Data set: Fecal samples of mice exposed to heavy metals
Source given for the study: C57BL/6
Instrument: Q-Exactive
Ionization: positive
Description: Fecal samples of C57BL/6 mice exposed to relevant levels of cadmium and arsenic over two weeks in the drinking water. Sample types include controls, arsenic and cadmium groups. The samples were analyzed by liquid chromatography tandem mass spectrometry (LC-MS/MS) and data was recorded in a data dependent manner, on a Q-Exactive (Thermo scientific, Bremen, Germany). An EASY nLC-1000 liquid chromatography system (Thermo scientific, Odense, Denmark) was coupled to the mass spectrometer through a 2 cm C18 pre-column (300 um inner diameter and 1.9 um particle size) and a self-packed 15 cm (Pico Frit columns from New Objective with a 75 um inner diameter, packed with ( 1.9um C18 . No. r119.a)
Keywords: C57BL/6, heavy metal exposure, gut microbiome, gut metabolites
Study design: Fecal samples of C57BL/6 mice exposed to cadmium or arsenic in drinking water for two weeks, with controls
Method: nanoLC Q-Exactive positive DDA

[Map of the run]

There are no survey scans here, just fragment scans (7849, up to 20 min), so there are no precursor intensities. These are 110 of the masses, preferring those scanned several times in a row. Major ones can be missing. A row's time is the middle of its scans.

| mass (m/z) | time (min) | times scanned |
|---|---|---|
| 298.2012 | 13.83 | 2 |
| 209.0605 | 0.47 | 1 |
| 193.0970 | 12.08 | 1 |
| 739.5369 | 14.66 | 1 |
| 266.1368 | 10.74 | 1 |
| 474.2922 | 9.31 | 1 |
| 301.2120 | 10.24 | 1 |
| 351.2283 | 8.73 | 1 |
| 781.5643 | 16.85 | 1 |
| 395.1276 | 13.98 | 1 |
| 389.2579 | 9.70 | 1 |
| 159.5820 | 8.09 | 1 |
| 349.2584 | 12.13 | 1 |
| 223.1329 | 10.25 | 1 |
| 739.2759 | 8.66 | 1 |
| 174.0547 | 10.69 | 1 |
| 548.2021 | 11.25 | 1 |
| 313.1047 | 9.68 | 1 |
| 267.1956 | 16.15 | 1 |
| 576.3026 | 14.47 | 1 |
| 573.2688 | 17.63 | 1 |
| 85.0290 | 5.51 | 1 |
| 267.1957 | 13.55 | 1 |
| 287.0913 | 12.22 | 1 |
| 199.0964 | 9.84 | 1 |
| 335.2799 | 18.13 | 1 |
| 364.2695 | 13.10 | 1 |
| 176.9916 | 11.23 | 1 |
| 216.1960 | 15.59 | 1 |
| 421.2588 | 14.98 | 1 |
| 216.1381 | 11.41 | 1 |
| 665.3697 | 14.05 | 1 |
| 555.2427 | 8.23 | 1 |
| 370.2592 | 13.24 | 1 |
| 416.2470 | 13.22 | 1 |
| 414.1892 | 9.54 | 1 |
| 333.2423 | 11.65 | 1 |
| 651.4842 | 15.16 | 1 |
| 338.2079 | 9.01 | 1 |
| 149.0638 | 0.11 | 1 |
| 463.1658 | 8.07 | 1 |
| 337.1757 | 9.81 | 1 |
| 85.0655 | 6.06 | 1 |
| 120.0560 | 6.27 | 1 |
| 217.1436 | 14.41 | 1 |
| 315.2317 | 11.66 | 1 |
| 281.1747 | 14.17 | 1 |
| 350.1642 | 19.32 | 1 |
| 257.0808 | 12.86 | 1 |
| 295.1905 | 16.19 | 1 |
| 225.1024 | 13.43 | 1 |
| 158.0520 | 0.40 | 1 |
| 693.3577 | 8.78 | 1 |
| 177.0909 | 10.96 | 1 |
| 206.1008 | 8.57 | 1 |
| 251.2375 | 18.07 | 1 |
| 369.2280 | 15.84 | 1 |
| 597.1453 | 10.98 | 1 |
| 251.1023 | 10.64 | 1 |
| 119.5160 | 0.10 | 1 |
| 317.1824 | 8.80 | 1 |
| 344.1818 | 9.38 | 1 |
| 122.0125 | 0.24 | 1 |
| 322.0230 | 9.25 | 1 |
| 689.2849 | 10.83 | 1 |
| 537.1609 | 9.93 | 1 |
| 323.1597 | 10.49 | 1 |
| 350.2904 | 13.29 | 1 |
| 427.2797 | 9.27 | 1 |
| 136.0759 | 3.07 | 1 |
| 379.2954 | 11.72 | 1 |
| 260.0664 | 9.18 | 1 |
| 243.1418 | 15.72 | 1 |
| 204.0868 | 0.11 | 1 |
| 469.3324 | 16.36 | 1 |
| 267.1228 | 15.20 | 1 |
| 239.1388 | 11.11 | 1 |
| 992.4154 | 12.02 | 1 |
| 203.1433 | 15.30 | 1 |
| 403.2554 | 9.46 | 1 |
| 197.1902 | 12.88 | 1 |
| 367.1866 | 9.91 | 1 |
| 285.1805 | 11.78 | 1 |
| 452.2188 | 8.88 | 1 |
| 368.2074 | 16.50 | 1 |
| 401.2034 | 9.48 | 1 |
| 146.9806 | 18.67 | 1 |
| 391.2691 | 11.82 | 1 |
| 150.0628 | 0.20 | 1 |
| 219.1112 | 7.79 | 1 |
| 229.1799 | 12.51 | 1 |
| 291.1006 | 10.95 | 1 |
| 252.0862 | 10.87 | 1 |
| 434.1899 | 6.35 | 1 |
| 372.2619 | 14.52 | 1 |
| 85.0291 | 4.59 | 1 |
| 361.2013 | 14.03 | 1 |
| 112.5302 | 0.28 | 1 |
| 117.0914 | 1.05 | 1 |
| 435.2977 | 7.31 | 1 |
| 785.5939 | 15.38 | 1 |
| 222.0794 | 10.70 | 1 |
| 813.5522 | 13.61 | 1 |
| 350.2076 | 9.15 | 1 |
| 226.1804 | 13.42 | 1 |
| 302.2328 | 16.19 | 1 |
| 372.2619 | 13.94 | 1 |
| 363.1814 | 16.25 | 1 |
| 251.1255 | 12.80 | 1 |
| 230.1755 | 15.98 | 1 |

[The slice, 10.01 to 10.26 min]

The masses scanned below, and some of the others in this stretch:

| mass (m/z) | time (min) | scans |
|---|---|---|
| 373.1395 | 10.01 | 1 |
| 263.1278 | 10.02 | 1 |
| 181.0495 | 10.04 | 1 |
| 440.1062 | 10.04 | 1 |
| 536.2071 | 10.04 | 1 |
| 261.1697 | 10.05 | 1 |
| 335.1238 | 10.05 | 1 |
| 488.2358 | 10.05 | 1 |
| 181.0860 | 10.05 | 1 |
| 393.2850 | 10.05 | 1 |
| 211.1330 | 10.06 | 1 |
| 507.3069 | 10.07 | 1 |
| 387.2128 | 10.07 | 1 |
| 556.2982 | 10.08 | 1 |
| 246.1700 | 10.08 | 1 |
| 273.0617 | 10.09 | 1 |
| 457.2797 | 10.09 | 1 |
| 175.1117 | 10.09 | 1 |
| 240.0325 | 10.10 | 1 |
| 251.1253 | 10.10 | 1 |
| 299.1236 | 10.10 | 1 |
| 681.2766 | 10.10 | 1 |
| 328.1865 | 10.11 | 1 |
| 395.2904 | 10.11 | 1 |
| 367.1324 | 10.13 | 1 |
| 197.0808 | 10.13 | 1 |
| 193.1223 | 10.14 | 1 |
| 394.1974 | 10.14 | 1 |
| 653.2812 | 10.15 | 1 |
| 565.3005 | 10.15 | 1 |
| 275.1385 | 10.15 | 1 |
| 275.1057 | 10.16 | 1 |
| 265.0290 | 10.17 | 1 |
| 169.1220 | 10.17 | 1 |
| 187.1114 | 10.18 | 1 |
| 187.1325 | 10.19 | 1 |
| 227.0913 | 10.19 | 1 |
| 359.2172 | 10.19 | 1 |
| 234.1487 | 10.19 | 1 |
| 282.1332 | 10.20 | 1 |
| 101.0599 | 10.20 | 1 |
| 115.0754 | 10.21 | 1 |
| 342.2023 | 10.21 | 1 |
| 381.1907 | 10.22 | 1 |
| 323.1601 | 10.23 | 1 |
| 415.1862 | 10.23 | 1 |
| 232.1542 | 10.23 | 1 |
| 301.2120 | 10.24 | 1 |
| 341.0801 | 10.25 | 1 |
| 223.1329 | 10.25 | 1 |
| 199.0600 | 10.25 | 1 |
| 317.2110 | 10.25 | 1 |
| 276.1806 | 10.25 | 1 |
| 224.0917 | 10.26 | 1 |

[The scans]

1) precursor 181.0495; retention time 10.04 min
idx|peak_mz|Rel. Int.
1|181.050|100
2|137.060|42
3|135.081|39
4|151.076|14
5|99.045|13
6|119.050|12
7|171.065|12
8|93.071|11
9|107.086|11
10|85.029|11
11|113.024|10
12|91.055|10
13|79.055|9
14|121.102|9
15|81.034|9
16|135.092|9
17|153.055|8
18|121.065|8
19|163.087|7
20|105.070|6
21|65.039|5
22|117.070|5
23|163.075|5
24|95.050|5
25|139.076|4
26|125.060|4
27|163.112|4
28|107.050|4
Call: Best ion formula, uncertain: C9H9O4+.
Ranked candidates for C9H10O5 [M+H-H2O]+:
  Syringic acid, COc1cc(C(=O)O)cc(OC)c1O: 14%
  other: 86%
Peak formulas, by exact mass:
  65.039 C5H5+
  79.055 C6H7+
  81.034 C5H5O+
  85.029 C4H5O2+
  91.055 C7H7+
  93.071 C7H9+
  95.050 C6H7O+
  99.045 C5H7O2+
  107.050 C7H7O+
  113.024 C5H5O3+
  119.050 C8H7O+
  125.060 C7H9O2+
  137.060 C8H9O2+
  153.055 C8H9O3+
  181.050 precursor

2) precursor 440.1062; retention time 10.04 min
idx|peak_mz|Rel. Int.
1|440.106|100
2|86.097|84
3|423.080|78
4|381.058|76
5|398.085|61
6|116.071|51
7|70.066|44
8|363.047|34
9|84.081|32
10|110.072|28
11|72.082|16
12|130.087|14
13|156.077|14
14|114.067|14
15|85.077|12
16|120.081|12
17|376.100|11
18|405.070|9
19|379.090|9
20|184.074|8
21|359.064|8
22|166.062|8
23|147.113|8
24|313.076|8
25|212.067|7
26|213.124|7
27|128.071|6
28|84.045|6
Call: Best ion formula, uncertain: C19H19N3NaO8+. Another ion of the same compound would help confirm this.
Peak formulas, by exact mass:
  70.066 C4H8N+
  72.082 C4H10N+
  84.045 C4H6NO+
  84.081 C5H10N+
  85.077 C4H9N2+
  86.097 C5H12N+
  110.072 C5H8N3+
  114.067 C4H8N3O+
  116.071 C5H10NO2+
  120.081 C8H10N+
  128.071 C6H10NO2+
  130.087 C6H12NO2+
  156.077 C6H10N3O2+
  166.062 C7H8N3O2+
  212.067 C8H10N3O4+
  379.090 C18H16N2NaO6+
  398.085 C18H17NNaO8+
  423.080 C19H16N2NaO8+
  440.106 precursor

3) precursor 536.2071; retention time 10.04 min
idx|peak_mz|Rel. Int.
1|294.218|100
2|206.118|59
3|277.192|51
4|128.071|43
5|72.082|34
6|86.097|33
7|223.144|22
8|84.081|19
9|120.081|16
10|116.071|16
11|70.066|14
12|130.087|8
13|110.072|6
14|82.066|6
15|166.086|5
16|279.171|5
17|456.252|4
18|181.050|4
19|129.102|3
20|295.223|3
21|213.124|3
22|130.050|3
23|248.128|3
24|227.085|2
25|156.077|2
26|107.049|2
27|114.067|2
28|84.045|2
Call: C25H34N3O8S+; most likely C25H33N3O8S as [M+H]+. No structure assigned.
Peak formulas, by exact mass:
  70.066 C4H8N+
  72.082 C4H10N+
  82.066 C5H8N+
  84.081 C5H10N+
  86.097 C5H12N+
  110.072 C5H8N3+
  116.071 C5H10NO2+
  120.081 C8H10N+
  128.071 C6H10NO2+
  130.087 C6H12NO2+
  166.086 C9H12NO2+
  206.118 C12H16NO2+
  223.144 C12H19N2O2+
  277.192 C16H25N2O2+
  279.171 C15H23N2O3+
  294.218 C16H28N3O2+

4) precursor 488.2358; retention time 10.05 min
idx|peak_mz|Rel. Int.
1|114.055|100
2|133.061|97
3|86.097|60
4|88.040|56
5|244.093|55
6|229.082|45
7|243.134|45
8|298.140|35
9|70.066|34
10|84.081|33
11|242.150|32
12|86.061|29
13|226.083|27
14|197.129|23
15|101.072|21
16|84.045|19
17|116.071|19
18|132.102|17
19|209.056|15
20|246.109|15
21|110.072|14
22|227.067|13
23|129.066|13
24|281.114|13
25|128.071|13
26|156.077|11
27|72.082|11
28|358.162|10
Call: C20H34N5O9+; most likely C20H33N5O9 as [M+H]+. No structure assigned.
Peak formulas, by exact mass:
  70.066 C4H8N+
  72.082 C4H10N+
  84.045 C4H6NO+
  84.081 C5H10N+
  86.061 C4H8NO+
  86.097 C5H12N+
  88.040 C3H6NO2+
  101.072 C4H9N2O+
  110.072 C5H8N3+
  114.055 C5H8NO2+
  116.071 C5H10NO2+
  128.071 C6H10NO2+
  129.066 C5H9N2O2+
  132.102 C6H14NO2+
  133.061 C4H9N2O3+
  156.077 C6H10N3O2+
  197.129 C10H17N2O2+
  209.056 C9H9N2O4+
  226.083 C9H12N3O4+
  227.067 C9H11N2O5+
  229.082 C9H13N2O5+
  242.150 C11H20N3O3+
  243.134 C11H19N2O4+
  244.093 C9H14N3O5+
  246.109 C9H16N3O5+
  281.114 C13H17N2O5+
  298.140 C13H20N3O5+
  358.162 C15H24N3O7+

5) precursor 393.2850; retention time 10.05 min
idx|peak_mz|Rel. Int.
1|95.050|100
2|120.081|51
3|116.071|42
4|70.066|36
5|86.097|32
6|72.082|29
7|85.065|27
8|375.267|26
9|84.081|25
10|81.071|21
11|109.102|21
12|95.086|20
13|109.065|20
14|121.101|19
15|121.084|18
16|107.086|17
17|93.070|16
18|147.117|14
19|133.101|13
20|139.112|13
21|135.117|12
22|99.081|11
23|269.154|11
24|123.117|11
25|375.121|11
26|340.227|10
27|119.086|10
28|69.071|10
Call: By mass alone: 147.117 C11H15+, 135.117 C10H15+, 133.101 C10H13+, 123.117 C9H15+, 121.101 C9H13+, 120.081 C8H10N+, 119.086 C9H11+, 116.071 C5H10NO2+, 109.102 C8H13+, 109.065 C7H9O+, 107.086 C8H11+, 99.081 C6H11O+, 95.086 C7H11+, 95.050 C6H7O+, 93.070 C7H9+, 86.097 C5H12N+, 85.065 C5H9O+, 84.081 C5H10N+, 81.071 C6H9+, 72.082 C4H10N+, 70.066 C4H8N+, 69.071 C5H9+. No formula scored well. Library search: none.

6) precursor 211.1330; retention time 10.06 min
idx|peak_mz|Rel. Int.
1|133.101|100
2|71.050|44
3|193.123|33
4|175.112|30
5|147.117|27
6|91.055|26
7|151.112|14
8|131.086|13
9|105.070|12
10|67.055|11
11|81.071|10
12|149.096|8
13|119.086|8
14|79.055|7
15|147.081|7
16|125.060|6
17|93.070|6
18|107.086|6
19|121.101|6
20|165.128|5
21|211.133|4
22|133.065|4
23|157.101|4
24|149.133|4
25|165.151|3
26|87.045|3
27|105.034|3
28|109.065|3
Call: Ion formula C12H19O3+; adduct and structure open.
Peak formulas, by exact mass:
  67.055 C5H7+
  71.050 C4H7O+
  79.055 C6H7+
  81.071 C6H9+
  91.055 C7H7+
  93.070 C7H9+
  105.070 C8H9+
  107.086 C8H11+
  119.086 C9H11+
  121.101 C9H13+
  125.060 C7H9O2+
  131.086 C10H11+
  133.065 C9H9O+
  133.101 C10H13+
  147.081 C10H11O+
  147.117 C11H15+
  149.096 C10H13O+
  151.112 C10H15O+
  165.128 C11H17O+
  175.112 C12H15O+
  193.123 C12H17O2+
  211.133 precursor

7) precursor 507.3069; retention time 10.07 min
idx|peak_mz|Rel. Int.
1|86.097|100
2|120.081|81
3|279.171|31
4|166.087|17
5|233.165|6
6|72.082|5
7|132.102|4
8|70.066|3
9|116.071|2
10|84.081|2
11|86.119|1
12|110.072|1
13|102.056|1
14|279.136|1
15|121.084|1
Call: Formula candidates: C27H43N2O7+, score 0.56. If C27H43N2O7+: assigned ions: 279.171 C15H23N2O3+, 233.165 C14H21N2O+, 166.087 C9H12NO2+, 120.081 C8H10N+, 86.097 C5H12N+, 72.082 C4H10N+. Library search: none.

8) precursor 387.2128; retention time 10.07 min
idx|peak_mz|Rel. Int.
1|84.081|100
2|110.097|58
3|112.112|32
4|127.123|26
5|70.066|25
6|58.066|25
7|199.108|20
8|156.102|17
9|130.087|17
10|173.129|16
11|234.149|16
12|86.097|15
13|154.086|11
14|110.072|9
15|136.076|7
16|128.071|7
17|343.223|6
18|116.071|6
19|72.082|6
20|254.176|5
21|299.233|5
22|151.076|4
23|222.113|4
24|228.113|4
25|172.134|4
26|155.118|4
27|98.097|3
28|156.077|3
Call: By mass alone: 127.123 C7H15N2+, 116.071 C5H10NO2+, 112.112 C7H14N+, 110.097 C7H12N+, 86.097 C5H12N+, 84.081 C5H10N+, 72.082 C4H10N+, 70.066 C4H8N+, 58.066 C3H8N+. Formula candidates: C18H31N2O7+, score 0.47. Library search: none.

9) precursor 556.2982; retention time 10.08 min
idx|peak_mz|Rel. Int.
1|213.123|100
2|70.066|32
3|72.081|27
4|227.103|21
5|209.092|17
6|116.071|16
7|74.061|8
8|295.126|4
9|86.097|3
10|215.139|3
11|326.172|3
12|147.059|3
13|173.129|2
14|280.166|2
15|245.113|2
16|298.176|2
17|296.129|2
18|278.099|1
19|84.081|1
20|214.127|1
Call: Ion formula C25H42N5O9+; adduct and structure open.
Peak formulas, by exact mass:
  70.066 C4H8N+
  72.081 C4H10N+
  74.061 C3H8NO+
  116.071 C5H10NO2+
  209.092 C10H13N2O3+
  213.123 C10H17N2O3+
  227.103 C10H15N2O4+

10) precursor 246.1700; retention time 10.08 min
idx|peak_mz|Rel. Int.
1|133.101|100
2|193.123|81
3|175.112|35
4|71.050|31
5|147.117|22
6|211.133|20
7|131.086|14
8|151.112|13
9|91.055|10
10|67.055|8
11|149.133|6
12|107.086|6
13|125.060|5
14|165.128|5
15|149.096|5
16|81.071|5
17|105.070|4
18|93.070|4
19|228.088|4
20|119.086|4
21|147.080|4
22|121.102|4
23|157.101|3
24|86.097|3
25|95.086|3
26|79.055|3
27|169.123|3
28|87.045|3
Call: Ion formula C12H24NO4+; adduct and structure open.
Peak formulas, by exact mass:
  67.055 C5H7+
  71.050 C4H7O+
  81.071 C6H9+
  91.055 C7H7+
  105.070 C8H9+
  107.086 C8H11+
  125.060 C7H9O2+
  131.086 C10H11+
  133.101 C10H13+
  147.117 C11H15+
  149.096 C10H13O+
  149.133 C11H17+
  151.112 C10H15O+
  165.128 C11H17O+
  175.112 C12H15O+
  193.123 C12H17O2+
  211.133 C12H19O3+

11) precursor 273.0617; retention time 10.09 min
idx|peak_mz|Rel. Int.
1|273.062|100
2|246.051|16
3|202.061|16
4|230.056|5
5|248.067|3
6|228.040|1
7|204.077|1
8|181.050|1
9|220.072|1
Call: Precursor loses HCN to 246.051, HNCO to 230.056. Formula candidates: C12H9N4O4+, score 0.83. Top candidate: [M+H]+ of C12H8N4O4. If C12H9N4O4+: assigned ions: 246.051 C11H8N3O4+, 230.056 C11H8N3O3+, 202.061 C10H8N3O2+. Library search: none.

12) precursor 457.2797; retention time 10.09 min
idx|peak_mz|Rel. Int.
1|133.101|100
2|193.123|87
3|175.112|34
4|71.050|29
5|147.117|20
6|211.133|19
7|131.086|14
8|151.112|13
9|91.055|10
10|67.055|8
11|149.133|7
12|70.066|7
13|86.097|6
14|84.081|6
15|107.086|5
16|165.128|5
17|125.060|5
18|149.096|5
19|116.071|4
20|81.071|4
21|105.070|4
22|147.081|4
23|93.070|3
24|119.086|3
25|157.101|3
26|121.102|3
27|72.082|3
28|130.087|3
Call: Best ion formula, uncertain: C24H41O8+.
Peak formulas, by exact mass:
  67.055 C5H7+
  71.050 C4H7O+
  91.055 C7H7+
  107.086 C8H11+
  125.060 C7H9O2+
  131.086 C10H11+
  133.101 C10H13+
  147.117 C11H15+
  149.096 C10H13O+
  149.133 C11H17+
  151.112 C10H15O+
  165.128 C11H17O+
  175.112 C12H15O+
  193.123 C12H17O2+
  211.133 C12H19O3+

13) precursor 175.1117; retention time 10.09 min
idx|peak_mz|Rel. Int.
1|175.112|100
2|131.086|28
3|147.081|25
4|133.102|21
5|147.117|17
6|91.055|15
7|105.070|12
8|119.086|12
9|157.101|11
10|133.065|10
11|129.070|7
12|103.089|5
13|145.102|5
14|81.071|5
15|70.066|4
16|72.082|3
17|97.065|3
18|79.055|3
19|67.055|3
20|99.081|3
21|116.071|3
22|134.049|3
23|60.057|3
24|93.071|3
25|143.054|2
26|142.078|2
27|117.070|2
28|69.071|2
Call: Precursor loses H2O to 157.101, CO to 147.117, C2H4 to 147.081, C2H2O to 133.102. By mass alone: 157.101 C12H13+, 147.117 C11H15+, 145.102 C11H13+, 133.102 C10H13+, 131.086 C10H11+, 129.070 C10H9+, 119.086 C9H11+, 117.070 C9H9+, 105.070 C8H9+, 99.081 C6H11O+, 97.065 C6H9O+, 93.071 C7H9+, 91.055 C7H7+, 81.071 C6H9+, 79.055 C6H7+, 69.071 C5H9+, 67.055 C5H7+. No formula scored well. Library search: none.

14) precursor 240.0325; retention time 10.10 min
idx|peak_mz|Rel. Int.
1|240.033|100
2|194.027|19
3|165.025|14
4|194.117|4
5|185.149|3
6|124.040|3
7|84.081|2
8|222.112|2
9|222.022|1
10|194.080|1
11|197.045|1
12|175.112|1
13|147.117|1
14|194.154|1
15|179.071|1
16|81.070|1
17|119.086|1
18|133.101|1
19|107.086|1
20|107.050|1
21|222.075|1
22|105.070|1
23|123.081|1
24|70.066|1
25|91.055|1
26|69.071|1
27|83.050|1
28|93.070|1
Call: Precursor loses CH2O2 to 194.027. Formula candidates: C10H10NO4S+, score 0.91. Top candidate: [M+H]+ of C10H9NO4S. If C10H10NO4S+: peaks explained: 222.022 C10H8NO3S+, 194.027 C9H8NO2S+, 124.040 C6H6NO2+, 107.050 C7H7O+, 105.070 C8H9+, 91.055 C7H7+, 83.050 C5H7O+. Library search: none.

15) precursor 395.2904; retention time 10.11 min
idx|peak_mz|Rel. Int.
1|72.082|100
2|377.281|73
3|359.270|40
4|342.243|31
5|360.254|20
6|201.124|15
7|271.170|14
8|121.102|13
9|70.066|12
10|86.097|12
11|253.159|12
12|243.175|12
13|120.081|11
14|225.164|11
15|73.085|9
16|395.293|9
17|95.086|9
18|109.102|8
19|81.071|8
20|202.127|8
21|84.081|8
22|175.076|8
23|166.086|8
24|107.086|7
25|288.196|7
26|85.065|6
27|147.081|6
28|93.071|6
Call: C22H39N2O4+; most likely C22H38N2O4 as [M+H]+. No structure assigned.
Peak formulas, by exact mass:
  70.066 C4H8N+
  72.082 C4H10N+
  81.071 C6H9+
  84.081 C5H10N+
  85.065 C5H9O+
  86.097 C5H12N+
  93.071 C7H9+
  95.086 C7H11+
  107.086 C8H11+
  109.102 C8H13+
  120.081 C8H10N+
  121.102 C9H13+
  147.081 C10H11O+
  166.086 C9H12NO2+
  175.076 C11H11O2+
  201.124 C9H17N2O3+
  342.243 C22H32NO2+
  359.270 C22H35N2O2+
  360.254 C22H34NO3+
  377.281 C22H37N2O3+
  395.293 precursor

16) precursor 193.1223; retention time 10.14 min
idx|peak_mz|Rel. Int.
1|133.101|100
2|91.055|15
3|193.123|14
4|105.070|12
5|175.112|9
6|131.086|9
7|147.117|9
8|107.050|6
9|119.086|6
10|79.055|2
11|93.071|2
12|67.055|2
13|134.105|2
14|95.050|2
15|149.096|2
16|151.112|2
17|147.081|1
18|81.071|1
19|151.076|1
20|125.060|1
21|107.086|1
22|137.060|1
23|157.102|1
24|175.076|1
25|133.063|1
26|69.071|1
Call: Ion formula C12H17O2+; adduct and structure open.
Peak formulas, by exact mass:
  91.055 C7H7+
  105.070 C8H9+
  107.050 C7H7O+
  119.086 C9H11+
  131.086 C10H11+
  133.101 C10H13+
  147.117 C11H15+
  175.112 C12H15O+
  193.123 precursor

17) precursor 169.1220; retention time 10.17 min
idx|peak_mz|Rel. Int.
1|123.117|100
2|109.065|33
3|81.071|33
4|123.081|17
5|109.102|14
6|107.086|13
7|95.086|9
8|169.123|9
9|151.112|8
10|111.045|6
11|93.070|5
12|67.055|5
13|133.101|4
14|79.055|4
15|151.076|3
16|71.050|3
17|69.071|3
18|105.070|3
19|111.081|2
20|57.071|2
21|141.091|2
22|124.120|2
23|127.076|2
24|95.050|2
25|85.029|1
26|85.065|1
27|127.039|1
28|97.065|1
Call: Ion formula C10H17O2+; adduct and structure open.
Peak formulas, by exact mass:
  67.055 C5H7+
  81.071 C6H9+
  93.070 C7H9+
  95.086 C7H11+
  107.086 C8H11+
  109.065 C7H9O+
  109.102 C8H13+
  111.045 C6H7O2+
  123.081 C8H11O+
  123.117 C9H15+
  133.101 C10H13+
  151.112 C10H15O+
  169.123 precursor

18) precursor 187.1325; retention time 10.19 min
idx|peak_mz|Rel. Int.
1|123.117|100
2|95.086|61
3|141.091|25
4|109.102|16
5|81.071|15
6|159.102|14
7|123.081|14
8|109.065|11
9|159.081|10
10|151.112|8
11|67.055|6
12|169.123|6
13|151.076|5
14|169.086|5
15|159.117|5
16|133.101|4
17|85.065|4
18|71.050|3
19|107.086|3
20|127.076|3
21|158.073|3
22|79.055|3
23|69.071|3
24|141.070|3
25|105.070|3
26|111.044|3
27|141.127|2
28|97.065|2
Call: Ion formula C10H19O3+; adduct and structure open.
Peak formulas, by exact mass:
  67.055 C5H7+
  81.071 C6H9+
  95.086 C7H11+
  109.065 C7H9O+
  109.102 C8H13+
  123.081 C8H11O+
  123.117 C9H15+
  133.101 C10H13+
  141.091 C8H13O2+
  151.112 C10H15O+
  159.102 C8H15O3+
  169.123 C10H17O2+

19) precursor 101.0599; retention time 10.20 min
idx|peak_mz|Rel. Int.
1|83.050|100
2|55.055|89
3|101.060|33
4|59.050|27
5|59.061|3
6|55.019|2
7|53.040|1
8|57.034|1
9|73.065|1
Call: Ion formula C5H9O2+; adduct and structure open.
Peak formulas, by exact mass:
  55.055 C4H7+
  59.050 C3H7O+
  83.050 C5H7O+
  101.060 precursor

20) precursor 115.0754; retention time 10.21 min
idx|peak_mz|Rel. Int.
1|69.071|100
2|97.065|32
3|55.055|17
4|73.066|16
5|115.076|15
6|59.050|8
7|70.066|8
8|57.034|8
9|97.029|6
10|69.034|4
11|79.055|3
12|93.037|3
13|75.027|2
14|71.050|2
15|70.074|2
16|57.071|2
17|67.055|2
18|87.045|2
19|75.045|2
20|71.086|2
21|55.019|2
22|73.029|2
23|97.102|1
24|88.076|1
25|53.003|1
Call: Ion formula C6H11O2+; adduct and structure open.
Peak formulas, by exact mass:
  55.055 C4H7+
  57.034 C3H5O+
  59.050 C3H7O+
  69.071 C5H9+
  73.066 C4H9O+
  97.065 C6H9O+
  115.076 precursor

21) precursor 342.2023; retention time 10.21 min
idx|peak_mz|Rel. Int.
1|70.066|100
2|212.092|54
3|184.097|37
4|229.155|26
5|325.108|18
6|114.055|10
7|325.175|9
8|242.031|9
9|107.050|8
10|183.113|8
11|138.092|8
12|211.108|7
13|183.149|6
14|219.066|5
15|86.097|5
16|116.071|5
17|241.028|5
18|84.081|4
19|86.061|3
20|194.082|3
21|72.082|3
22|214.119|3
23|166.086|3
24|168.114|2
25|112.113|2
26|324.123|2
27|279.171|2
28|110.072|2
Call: Ion formula C16H28N3O5+; adduct and structure open. Possibly formed in the source.
Peak formulas, by exact mass:
  70.066 C4H8N+
  86.097 C5H12N+
  107.050 C7H7O+
  114.055 C5H8NO2+
  116.071 C5H10NO2+
  138.092 C8H12NO+
  183.113 C9H15N2O2+
  183.149 C10H19N2O+
  184.097 C9H14NO3+
  211.108 C10H15N2O3+
  212.092 C10H14NO4+
  229.155 C11H21N2O3+
  325.175 C16H25N2O5+

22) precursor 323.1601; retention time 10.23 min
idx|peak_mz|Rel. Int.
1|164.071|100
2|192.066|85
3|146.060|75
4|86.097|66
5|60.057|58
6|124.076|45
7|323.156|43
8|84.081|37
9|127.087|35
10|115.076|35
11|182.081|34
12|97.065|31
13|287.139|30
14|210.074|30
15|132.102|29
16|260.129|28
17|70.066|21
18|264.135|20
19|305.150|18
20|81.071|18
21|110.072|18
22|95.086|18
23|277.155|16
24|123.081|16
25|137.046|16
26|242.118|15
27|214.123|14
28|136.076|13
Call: C16H23N2O5+; most likely C16H22N2O5 as [M+H]+. No structure assigned.
Peak formulas, by exact mass:
  70.066 C4H8N+
  81.071 C6H9+
  84.081 C5H10N+
  86.097 C5H12N+
  95.086 C7H11+
  97.065 C6H9O+
  115.076 C6H11O2+
  123.081 C8H11O+
  124.076 C7H10NO+
  127.087 C6H11N2O+
  132.102 C6H14NO2+
  136.076 C8H10NO+
  146.060 C9H8NO+
  164.071 C9H10NO2+
  182.081 C9H12NO3+
  192.066 C10H10NO3+
  214.123 C14H16NO+
  242.118 C15H16NO2+
  260.129 C15H18NO3+
  277.155 C15H21N2O3+
  287.139 C16H19N2O3+
  305.150 C16H21N2O4+

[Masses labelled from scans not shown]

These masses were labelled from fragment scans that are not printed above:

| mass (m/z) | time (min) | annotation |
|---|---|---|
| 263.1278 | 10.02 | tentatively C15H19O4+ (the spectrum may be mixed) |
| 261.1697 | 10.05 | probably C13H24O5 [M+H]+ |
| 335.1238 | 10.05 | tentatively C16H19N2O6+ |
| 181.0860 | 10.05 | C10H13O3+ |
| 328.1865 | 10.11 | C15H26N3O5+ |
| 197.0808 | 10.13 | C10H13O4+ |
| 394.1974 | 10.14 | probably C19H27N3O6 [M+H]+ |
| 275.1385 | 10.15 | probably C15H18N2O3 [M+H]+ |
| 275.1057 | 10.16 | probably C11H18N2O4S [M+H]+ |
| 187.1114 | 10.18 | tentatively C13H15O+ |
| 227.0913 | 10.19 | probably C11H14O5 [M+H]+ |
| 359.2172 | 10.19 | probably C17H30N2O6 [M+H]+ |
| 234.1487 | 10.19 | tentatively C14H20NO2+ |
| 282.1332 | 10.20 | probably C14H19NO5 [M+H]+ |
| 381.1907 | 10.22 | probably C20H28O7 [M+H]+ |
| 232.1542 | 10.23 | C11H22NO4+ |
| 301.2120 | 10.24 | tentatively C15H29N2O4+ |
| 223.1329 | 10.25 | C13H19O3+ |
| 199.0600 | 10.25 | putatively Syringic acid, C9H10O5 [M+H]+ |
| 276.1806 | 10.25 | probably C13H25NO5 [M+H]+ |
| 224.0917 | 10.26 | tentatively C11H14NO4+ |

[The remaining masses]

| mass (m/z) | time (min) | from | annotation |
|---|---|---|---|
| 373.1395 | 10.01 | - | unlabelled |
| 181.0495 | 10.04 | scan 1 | tentatively C9H9O4+ |
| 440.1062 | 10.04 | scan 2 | tentatively C19H19N3NaO8+ |
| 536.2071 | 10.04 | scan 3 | probably C25H33N3O8S [M+H]+ |
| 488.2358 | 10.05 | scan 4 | probably C20H33N5O9 [M+H]+ |
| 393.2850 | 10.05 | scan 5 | unlabelled |
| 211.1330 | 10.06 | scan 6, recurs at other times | C12H19O3+ (perhaps background, or a peak's tail) |
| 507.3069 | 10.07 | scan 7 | unlabelled |
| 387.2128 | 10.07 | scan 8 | unlabelled |
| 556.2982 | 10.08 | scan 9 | C25H42N5O9+ |
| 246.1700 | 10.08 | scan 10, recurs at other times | C12H24NO4+ (perhaps background, or a peak's tail) |
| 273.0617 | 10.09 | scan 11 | unlabelled |
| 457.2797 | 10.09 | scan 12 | tentatively C24H41O8+ |
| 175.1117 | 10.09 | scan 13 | unlabelled |
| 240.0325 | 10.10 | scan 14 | unlabelled |
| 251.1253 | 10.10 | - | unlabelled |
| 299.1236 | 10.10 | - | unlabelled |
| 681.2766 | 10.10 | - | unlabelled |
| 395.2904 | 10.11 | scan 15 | probably C22H38N2O4 [M+H]+ |
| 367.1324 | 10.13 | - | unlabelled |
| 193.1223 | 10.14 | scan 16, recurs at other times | C12H17O2+ (perhaps background, or a peak's tail) |
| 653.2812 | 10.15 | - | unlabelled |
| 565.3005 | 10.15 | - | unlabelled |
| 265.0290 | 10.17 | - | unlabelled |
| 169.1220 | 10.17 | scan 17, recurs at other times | C10H17O2+ (perhaps background, or a peak's tail) |
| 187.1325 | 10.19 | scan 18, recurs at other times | C10H19O3+ (perhaps background, or a peak's tail) |
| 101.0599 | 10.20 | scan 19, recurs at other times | C5H9O2+ (perhaps background, or a peak's tail) |
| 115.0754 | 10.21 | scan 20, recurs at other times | C6H11O2+ (perhaps background, or a peak's tail) |
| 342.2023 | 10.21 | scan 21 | C16H28N3O5+ |
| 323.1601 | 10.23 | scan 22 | probably C16H22N2O5 [M+H]+ |
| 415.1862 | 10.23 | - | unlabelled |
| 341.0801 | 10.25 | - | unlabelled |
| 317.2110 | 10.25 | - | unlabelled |